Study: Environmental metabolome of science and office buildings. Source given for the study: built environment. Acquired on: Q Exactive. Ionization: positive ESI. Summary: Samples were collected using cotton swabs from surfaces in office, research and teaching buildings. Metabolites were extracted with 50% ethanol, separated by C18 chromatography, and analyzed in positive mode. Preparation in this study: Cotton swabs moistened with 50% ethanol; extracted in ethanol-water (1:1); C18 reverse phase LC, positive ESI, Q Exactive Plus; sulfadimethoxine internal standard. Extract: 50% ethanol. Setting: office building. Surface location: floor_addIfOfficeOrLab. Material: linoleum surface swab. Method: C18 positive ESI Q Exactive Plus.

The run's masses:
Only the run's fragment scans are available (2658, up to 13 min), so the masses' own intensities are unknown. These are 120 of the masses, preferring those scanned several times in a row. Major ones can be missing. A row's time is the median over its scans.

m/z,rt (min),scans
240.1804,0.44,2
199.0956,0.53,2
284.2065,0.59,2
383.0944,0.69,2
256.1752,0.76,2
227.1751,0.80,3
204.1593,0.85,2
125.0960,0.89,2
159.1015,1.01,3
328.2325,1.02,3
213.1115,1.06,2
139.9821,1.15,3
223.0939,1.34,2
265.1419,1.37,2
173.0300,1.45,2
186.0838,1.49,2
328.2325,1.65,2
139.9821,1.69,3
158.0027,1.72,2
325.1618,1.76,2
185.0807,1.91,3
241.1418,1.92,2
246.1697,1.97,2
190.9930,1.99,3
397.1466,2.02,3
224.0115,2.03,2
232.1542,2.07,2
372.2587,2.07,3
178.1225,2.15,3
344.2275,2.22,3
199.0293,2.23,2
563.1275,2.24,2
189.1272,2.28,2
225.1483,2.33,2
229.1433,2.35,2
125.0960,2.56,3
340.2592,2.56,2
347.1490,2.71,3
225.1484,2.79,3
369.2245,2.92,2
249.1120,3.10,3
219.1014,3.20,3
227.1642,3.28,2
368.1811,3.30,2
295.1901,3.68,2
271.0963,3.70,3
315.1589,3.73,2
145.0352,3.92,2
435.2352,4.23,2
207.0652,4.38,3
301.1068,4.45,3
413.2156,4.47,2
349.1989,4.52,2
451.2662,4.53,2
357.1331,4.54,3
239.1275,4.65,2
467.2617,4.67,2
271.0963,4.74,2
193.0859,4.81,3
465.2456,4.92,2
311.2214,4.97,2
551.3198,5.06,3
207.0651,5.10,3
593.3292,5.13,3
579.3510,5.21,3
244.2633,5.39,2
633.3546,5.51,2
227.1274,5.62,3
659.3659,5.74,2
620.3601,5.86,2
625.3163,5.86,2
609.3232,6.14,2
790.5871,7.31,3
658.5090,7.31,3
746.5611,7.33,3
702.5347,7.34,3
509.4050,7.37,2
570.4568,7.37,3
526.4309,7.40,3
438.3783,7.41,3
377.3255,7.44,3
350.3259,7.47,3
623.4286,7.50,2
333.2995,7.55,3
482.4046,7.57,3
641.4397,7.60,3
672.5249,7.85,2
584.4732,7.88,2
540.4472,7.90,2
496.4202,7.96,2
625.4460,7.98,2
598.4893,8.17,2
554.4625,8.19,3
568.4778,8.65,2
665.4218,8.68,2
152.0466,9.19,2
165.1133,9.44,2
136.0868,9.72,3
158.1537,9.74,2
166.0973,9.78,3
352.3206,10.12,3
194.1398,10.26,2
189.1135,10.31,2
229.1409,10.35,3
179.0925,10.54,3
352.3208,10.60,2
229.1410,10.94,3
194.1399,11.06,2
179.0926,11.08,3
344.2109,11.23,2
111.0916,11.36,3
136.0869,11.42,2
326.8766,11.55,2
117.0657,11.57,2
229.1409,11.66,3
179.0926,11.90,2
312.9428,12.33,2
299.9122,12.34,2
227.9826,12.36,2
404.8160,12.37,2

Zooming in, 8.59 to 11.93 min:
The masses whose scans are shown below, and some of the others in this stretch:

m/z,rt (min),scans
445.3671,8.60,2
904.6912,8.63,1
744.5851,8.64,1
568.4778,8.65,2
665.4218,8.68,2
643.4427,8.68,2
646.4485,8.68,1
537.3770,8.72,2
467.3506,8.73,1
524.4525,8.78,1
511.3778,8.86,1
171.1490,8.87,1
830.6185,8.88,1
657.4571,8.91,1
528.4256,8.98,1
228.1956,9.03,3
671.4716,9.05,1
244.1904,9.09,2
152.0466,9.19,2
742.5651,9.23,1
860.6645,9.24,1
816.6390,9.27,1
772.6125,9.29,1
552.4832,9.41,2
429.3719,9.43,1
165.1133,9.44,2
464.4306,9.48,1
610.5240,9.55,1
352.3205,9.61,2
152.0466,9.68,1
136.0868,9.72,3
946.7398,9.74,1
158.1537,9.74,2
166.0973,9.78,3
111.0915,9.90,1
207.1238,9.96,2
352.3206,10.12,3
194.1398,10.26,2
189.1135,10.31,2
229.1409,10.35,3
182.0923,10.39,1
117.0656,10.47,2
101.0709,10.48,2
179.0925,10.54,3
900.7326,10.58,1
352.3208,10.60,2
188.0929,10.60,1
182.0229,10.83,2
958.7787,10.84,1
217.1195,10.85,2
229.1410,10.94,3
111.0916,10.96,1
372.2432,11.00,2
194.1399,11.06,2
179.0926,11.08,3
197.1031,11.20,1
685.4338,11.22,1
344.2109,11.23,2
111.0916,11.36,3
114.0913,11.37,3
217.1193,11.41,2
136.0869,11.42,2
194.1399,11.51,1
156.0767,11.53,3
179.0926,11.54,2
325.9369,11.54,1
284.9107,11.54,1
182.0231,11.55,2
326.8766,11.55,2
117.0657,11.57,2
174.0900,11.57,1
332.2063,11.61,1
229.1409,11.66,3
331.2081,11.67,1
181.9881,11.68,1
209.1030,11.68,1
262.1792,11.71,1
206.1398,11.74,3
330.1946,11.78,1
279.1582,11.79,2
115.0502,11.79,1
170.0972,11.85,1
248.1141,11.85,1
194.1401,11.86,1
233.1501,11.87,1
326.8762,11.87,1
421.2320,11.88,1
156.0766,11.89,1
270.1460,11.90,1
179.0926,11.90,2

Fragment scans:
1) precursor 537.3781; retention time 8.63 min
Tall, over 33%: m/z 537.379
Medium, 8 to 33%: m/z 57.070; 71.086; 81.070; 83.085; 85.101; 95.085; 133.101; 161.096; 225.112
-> Level 4: C31H52O7 | [M+H]+.
Fragment ions: 537.379 precursor; 225.112 C12H17O4+; 161.096 C11H13O+; 133.101 C10H13+; 95.085 C7H11+; 85.101 C6H13+; 83.085 C6H11+; 81.070 C6H9+; 71.086 C5H11+; 57.070 C4H9+

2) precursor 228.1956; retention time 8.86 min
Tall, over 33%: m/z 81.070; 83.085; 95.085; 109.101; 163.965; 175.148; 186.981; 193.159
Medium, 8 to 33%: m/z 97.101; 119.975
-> Ion formula C13H26NO2+; adduct and structure open.
Fragment ions: 193.159 C13H21O+ loss of H2O + NH3; 175.148 C13H19+ loss of 2 H2O + NH3; 109.101 C8H13+; 97.101 C7H13+; 95.085 C7H11+; 83.085 C6H11+; 81.070 C6H9+

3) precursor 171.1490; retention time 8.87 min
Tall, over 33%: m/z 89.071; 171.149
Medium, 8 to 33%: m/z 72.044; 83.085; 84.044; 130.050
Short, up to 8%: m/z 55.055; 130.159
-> Likely formula C9H18N2O ([M+H]+, ion C9H19N2O+).
Fragment ions: 171.149 precursor; 89.071 C3H9N2O+ loss of C6H10; 84.044 C4H6NO+ loss of C5H13N; 83.085 C6H11+ loss of C3H8N2O; 72.044 C3H6NO+ loss of C6H13N; 55.055 C4H7+
Ranked candidates for C9H18N2O [M+H]+: 3-Cyclohexyl-1,1-dimethylurea, CN(C)C(=O)NC1CCCCC1: 0.14; not listed: 0.86

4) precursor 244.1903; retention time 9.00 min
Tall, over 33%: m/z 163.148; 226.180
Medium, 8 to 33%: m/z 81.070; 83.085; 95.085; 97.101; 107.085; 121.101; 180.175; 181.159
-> Likely formula C13H25NO3 ([M+H]+, ion C13H26NO3+). Likely class: Fatty Acyls.
Fragment ions: 226.180 C13H24NO2+ loss of H2O; 181.159 C12H21O+ loss of CH5NO2; 180.175 C12H22N+ loss of CH2O2 + H2O; 163.148 C12H19+; 121.101 C9H13+; 107.085 C8H11+; 97.101 C7H13+; 95.085 C7H11+; 83.085 C6H11+; 81.070 C6H9+
Ranked candidates for C13H25NO3 [M+H]+: 13-amino-13-oxotridecanoic acid, NC(=O)CCCCCCCCCCCC(=O)O (in silico): 0.21; not listed: 0.79

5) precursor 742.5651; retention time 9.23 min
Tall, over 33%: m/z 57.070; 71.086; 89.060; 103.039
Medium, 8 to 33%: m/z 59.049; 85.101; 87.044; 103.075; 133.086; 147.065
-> Tentatively CCCCCCCCCCCCCCCCCCOCCOCCOCCOCCOCCOCCOCCOCCOCCOCC(=O)O or a related isomer (C38H76O12, [M+NH4]+). Likely class: Carboxylic acids and derivatives.
Fragment ions: 147.065 C6H11O4+; 133.086 C6H13O3+; 103.075 C5H11O2+; 103.039 C4H7O3+; 89.060 C4H9O2+; 87.044 C4H7O2+; 85.101 C6H13+; 71.086 C5H11+; 59.049 C3H7O+; 57.070 C4H9+

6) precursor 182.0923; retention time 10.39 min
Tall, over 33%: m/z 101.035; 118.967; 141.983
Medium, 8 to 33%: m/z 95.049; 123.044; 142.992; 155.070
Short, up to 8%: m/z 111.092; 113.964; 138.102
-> Small ions: 155.070 C8H11O3+, 138.102 C7H12N3+, 123.044 C7H7O2+, 111.092 C6H11N2+, 101.035 C3H5N2O2+, 95.049 C6H7O+. Formula: undetermined. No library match.

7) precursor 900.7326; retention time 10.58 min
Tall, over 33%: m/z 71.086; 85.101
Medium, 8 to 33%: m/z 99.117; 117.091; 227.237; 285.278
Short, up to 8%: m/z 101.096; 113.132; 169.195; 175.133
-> Tentative composition C48H102NO13+.
Fragment ions: 285.278 C18H37O2+; 227.237 C15H31O+; 175.133 C9H19O3+; 169.195 C12H25+; 117.091 C6H13O2+; 113.132 C8H17+; 101.096 C6H13O+; 99.117 C7H15+; 85.101 C6H13+; 71.086 C5H11+

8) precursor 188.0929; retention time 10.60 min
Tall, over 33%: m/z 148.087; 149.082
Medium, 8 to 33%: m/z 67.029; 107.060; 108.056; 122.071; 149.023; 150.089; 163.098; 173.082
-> Tentative composition C9H10N5+. This spectrum alone may not be enough to confirm it.
Fragment ions: 149.082 C7H9N4+ loss of C2HN; 148.087 C8H10N3+ loss of CN2; 122.071 C6H8N3+ loss of C3H2N2; 108.056 C5H6N3+ loss of C4H4N2; 107.060 C6H7N2+ loss of C3H3N3; 67.029 C3H3N2+

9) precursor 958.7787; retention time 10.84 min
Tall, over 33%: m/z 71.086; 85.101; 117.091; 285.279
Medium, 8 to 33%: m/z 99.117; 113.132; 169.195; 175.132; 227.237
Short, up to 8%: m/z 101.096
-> Small ions: 169.195 C12H25+, 117.091 C6H13O2+, 113.132 C8H17+, 101.096 C6H13O+, 99.117 C7H15+, 85.101 C6H13+, 71.086 C5H11+. Formula: undetermined. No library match.

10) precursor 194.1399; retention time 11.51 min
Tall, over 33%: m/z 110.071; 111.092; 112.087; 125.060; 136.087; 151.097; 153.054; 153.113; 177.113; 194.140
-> Tentative composition C9H16N5+.
Fragment ions: 194.140 precursor; 153.113 C7H13N4+ loss of C2H3N; 151.097 C7H11N4+ loss of C2H5N; 136.087 C7H10N3+ loss of C2H6N2; 112.087 C5H10N3+ loss of C4H6N2; 111.092 C6H11N2+ loss of C3H5N3; 110.071 C5H8N3+ loss of C4H8N2

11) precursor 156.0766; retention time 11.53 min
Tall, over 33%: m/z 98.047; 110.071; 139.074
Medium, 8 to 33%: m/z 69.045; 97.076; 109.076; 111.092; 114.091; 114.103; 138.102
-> Likely histidine, NC(Cc1c[nH]cn1)C(=O)O (C6H9N3O2, [M+H]+).
Fragment ions: 139.074 C6H9N3O+•; 110.071 C5H8N3+ histidine immonium; 97.076 C5H9N2+ loss of CHNO2; 69.045 C3H5N2+ loss of C3H5NO2
Ranked candidates for C6H9N3O2 [M+H]+: histidine, NC(Cc1c[nH]cn1)C(=O)O: 0.76; not listed: 0.24

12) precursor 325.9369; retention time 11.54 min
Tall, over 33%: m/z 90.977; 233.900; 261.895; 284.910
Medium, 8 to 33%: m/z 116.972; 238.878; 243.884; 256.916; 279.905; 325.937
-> Likely inorganic or metal-containing ion.

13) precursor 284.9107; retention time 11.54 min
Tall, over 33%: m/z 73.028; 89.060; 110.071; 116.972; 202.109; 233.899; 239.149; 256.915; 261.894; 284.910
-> Likely inorganic or metal-containing ion. A better scan would help confirm this.

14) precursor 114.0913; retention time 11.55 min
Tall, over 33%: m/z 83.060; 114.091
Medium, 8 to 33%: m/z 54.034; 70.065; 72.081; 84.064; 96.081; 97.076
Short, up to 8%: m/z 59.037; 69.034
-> Likely formula C6H11NO ([M+H]+, ion C6H12NO+). Much of the strong signal is not assigned to this ion.

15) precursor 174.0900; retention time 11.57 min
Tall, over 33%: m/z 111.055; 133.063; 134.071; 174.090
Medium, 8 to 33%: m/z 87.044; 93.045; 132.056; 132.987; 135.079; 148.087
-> Small ions: 134.071 C7H8N3+, 132.056 C7H6N3+. Formula: undetermined. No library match.

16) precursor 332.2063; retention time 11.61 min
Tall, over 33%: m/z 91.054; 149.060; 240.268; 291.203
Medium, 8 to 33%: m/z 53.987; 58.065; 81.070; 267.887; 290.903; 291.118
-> Tentative composition C16H30NO6+. This spectrum alone may not be enough to confirm it.
Fragment ions: 149.060 C9H9O2+; 91.054 C7H7+; 81.070 C6H9+; 58.065 C3H8N+

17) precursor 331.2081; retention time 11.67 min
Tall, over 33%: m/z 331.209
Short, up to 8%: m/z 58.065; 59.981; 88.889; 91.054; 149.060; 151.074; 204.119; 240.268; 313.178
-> Small ions: 91.054 C7H7+, 58.065 C3H8N+. Often a marker: 91.054 (benzyl or tropylium); isomers are possible. Formula: undetermined. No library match.

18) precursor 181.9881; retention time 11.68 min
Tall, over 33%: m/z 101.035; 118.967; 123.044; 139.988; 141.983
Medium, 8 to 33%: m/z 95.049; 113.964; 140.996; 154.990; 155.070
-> Formula: undetermined. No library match.

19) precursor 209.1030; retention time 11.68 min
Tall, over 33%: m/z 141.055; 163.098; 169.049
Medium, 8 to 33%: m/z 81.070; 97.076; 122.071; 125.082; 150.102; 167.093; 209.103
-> Tentative composition C9H13N4O2+. A better scan would help confirm this.
Fragment ions: 209.103 precursor; 167.093 C7H11N4O+ loss of C2H2O; 163.098 C8H11N4+ loss of CH2O2; 150.102 C8H12N3+ loss of CHNO2; 125.082 C5H9N4+ loss of C4H4O2; 122.071 C6H8N3+ loss of C3H5NO2; 97.076 C5H9N2+; 81.070 C6H9+

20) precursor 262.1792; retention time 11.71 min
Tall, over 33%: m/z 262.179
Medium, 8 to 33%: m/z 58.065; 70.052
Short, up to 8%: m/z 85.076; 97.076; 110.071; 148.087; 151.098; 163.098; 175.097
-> Small ions: 163.098 C8H11N4+, 151.098 C7H11N4+, 97.076 C5H9N2+, 85.076 C4H9N2+, 58.065 C3H8N+. Formula: undetermined. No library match.

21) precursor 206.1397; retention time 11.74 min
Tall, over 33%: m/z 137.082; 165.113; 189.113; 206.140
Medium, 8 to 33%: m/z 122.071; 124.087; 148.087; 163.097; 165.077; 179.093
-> Tentative composition C10H16N5+.
Fragment ions: 206.140 precursor; 189.113 C10H13N4+ loss of NH3; 165.113 C8H13N4+ loss of C2H3N; 163.097 C8H11N4+ loss of C2H5N; 148.087 C8H10N3+ loss of C2H6N2; 137.082 C6H9N4+ loss of C4H7N; 124.087 C6H10N3+ loss of C4H6N2; 122.071 C6H8N3+ loss of C4H8N2

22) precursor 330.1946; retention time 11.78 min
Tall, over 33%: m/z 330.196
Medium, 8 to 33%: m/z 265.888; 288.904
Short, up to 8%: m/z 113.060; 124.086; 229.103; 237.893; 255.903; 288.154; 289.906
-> Small ions: 124.086 C6H10N3+, 113.060 C6H9O2+. Formula: undetermined. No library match.

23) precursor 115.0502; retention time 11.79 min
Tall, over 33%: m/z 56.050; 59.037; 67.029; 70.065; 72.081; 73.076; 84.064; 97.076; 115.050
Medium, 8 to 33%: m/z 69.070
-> Tentative composition C4H7N2O2+. This spectrum alone may not be enough to confirm it.

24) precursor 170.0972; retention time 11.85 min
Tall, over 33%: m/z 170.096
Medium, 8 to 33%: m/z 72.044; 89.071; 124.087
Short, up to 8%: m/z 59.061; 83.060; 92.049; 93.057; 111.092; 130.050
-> Precursor loses C6H6 to 92.049. Small ions: 92.049 C6H6N+. Formula: undetermined. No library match.

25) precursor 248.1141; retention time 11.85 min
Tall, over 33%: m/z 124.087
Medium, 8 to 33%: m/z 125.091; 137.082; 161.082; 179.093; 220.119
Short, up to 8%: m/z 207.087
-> Tentative composition C11H14N5O2+.
Fragment ions: 220.119 C10H14N5O+ loss of CO; 207.087 C9H11N4O2+ loss of C2H3N; 179.093 C8H11N4O+ loss of C3H3NO; 161.082 C8H9N4+ loss of C3H5NO2; 137.082 C6H9N4+; 124.087 C6H10N3+

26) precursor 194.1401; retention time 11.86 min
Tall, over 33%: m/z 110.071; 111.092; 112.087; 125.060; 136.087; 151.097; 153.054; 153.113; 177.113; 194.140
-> Tentative composition C9H16N5+.
Fragment ions: 194.140 precursor; 153.113 C7H13N4+ loss of C2H3N; 151.097 C7H11N4+ loss of C2H5N; 136.087 C7H10N3+ loss of C2H6N2; 112.087 C5H10N3+ loss of C4H6N2; 111.092 C6H11N2+ loss of C3H5N3; 110.071 C5H8N3+ loss of C4H8N2

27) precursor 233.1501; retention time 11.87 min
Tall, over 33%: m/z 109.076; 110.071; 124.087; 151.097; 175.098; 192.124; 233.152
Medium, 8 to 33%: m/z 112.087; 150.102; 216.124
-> Tentative composition C11H17N6+. Another ion of the same compound would help confirm this.
Fragment ions: 233.152 precursor; 216.124 C11H14N5+ loss of NH3; 192.124 C9H14N5+ loss of C2H3N; 175.098 C9H11N4+ loss of C2H6N2; 151.097 C7H11N4+ loss of C4H6N2; 150.102 C8H12N3+ loss of C3H5N3; 124.087 C6H10N3+; 112.087 C5H10N3+; 110.071 C5H8N3+; 109.076 C6H9N2+

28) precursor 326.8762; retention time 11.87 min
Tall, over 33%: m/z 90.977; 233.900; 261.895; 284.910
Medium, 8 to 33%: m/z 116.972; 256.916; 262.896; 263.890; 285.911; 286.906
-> Likely inorganic or metal-containing ion.

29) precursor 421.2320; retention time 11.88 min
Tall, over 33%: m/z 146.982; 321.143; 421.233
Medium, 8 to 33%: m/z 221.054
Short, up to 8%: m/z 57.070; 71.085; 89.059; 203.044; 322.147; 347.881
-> Likely Tri(butoxyethyl)phosphate, CCCCOCCOP(=O)(OCCOCCCC)OCCOCCCC (C18H39O7P, [M+Na]+). Likely class: Organic phosphoric acids and derivatives.
Fragment ions: 421.233 precursor; 321.143 C12H27NaO6P+; 221.054 C6H15NaO5P+; 203.044 C6H13NaO4P+; 146.982 C2H5NaO4P+; 89.059 C4H9O2+; 71.085 C5H11+; 57.070 C4H9+
Ranked candidates for C18H39O7P [M+Na]+: Tri(butoxyethyl)phosphate, CCCCOCCOP(=O)(OCCOCCCC)OCCOCCCC: 0.88; not listed: 0.12

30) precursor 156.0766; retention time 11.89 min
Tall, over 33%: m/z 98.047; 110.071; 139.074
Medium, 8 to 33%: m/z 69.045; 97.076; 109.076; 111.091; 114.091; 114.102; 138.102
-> Likely histidine, NC(Cc1c[nH]cn1)C(=O)O (C6H9N3O2, [M+H]+).
Fragment ions: 139.074 C6H9N3O+•; 110.071 C5H8N3+ histidine immonium; 97.076 C5H9N2+ loss of CHNO2; 69.045 C3H5N2+ loss of C3H5NO2
Ranked candidates for C6H9N3O2 [M+H]+: histidine, NC(Cc1c[nH]cn1)C(=O)O: 0.76; not listed: 0.24

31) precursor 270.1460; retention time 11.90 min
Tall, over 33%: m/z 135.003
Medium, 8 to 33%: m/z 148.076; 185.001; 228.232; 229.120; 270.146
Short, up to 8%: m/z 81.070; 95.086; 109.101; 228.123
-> Small ions: 109.101 C8H13+, 81.070 C6H9+. Formula: undetermined. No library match.

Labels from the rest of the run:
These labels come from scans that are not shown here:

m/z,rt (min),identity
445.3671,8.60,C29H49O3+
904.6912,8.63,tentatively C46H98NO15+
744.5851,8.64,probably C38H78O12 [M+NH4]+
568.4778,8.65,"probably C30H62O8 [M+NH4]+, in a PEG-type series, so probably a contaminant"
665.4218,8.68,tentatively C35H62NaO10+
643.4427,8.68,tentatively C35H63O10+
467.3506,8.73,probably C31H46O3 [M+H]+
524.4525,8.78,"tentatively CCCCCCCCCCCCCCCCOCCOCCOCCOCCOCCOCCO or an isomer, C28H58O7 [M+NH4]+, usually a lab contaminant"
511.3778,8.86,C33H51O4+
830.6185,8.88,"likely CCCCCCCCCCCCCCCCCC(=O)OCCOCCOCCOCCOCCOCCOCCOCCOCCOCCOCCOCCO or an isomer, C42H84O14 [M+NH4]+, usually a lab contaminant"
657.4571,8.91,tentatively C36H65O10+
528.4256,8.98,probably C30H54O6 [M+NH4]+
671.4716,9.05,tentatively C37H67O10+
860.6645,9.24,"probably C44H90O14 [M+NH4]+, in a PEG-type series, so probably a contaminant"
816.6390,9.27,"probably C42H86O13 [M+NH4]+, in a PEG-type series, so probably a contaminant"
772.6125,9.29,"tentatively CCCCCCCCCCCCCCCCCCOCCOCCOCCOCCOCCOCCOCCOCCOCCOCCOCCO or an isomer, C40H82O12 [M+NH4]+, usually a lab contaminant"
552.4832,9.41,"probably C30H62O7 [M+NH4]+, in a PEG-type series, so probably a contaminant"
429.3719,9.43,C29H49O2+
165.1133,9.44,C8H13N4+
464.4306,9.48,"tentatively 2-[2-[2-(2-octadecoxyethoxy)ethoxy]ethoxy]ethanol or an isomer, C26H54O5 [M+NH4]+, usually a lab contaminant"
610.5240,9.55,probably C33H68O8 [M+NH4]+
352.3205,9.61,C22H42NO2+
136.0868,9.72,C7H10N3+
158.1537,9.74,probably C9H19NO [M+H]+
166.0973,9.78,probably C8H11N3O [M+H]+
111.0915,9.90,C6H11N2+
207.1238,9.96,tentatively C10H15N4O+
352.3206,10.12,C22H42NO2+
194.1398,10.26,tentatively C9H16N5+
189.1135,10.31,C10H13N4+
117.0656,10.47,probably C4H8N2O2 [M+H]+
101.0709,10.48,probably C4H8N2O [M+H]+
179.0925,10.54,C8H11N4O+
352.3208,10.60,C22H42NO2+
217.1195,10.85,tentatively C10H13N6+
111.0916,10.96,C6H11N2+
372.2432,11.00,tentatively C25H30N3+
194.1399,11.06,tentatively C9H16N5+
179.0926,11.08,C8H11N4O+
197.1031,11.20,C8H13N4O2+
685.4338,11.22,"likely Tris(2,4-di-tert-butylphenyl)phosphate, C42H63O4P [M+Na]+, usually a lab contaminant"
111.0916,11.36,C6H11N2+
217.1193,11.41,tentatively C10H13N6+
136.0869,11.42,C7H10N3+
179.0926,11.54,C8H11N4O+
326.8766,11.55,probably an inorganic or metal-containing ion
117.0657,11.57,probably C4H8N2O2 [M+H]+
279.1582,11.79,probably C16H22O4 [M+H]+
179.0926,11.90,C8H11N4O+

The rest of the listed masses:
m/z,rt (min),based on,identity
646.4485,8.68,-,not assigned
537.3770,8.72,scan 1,probably C31H52O7 [M+H]+
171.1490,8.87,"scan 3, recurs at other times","probably C9H18N2O [M+H]+ (perhaps background, or a peak's tail)"
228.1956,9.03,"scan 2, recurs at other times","C13H26NO2+ (perhaps background, or a peak's tail)"
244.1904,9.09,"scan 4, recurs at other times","probably C13H25NO3 [M+H]+ (perhaps background, or a peak's tail)"
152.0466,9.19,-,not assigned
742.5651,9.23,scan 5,"tentatively CCCCCCCCCCCCCCCCCCOCCOCCOCCOCCOCCOCCOCCOCCOCCOCC(=O)O or an isomer, C38H76O12 [M+NH4]+, usually a lab contaminant"
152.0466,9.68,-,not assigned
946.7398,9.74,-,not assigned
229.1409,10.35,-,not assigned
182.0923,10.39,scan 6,not assigned
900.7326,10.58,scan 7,tentatively C48H102NO13+
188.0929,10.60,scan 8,tentatively C9H10N5+
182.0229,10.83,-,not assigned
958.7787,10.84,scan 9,not assigned
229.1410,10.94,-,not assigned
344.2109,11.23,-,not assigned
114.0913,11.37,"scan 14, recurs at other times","probably C6H11NO [M+H]+ (the spectrum may be mixed) (perhaps background, or a peak's tail)"
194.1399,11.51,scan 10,tentatively C9H16N5+
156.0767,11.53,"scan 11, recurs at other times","likely histidine, C6H9N3O2 [M+H]+ (perhaps background, or a peak's tail)"
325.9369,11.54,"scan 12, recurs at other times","probably an inorganic or metal-containing ion (perhaps background, or a peak's tail)"
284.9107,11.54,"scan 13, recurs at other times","probably an inorganic or metal-containing ion (perhaps background, or a peak's tail)"
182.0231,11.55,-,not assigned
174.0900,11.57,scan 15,not assigned
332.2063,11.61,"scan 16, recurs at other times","tentatively C16H30NO6+ (perhaps background, or a peak's tail)"
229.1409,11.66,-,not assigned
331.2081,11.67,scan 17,not assigned
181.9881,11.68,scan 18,not assigned
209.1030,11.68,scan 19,tentatively C9H13N4O2+
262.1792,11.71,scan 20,not assigned
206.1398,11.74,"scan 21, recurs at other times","tentatively C10H16N5+ (perhaps background, or a peak's tail)"
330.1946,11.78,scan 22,not assigned
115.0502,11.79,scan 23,tentatively C4H7N2O2+
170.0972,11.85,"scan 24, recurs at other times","not assigned (perhaps background, or a peak's tail)"
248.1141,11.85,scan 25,tentatively C11H14N5O2+
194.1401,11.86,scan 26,tentatively C9H16N5+
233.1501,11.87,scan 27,tentatively C11H17N6+
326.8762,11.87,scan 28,probably an inorganic or metal-containing ion
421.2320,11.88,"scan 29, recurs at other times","likely Tri(butoxyethyl)phosphate, C18H39O7P [M+Na]+, usually a lab contaminant (perhaps background, or a peak's tail)"
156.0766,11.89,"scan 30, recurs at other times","likely histidine, C6H9N3O2 [M+H]+ (perhaps background, or a peak's tail)"
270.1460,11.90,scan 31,not assigned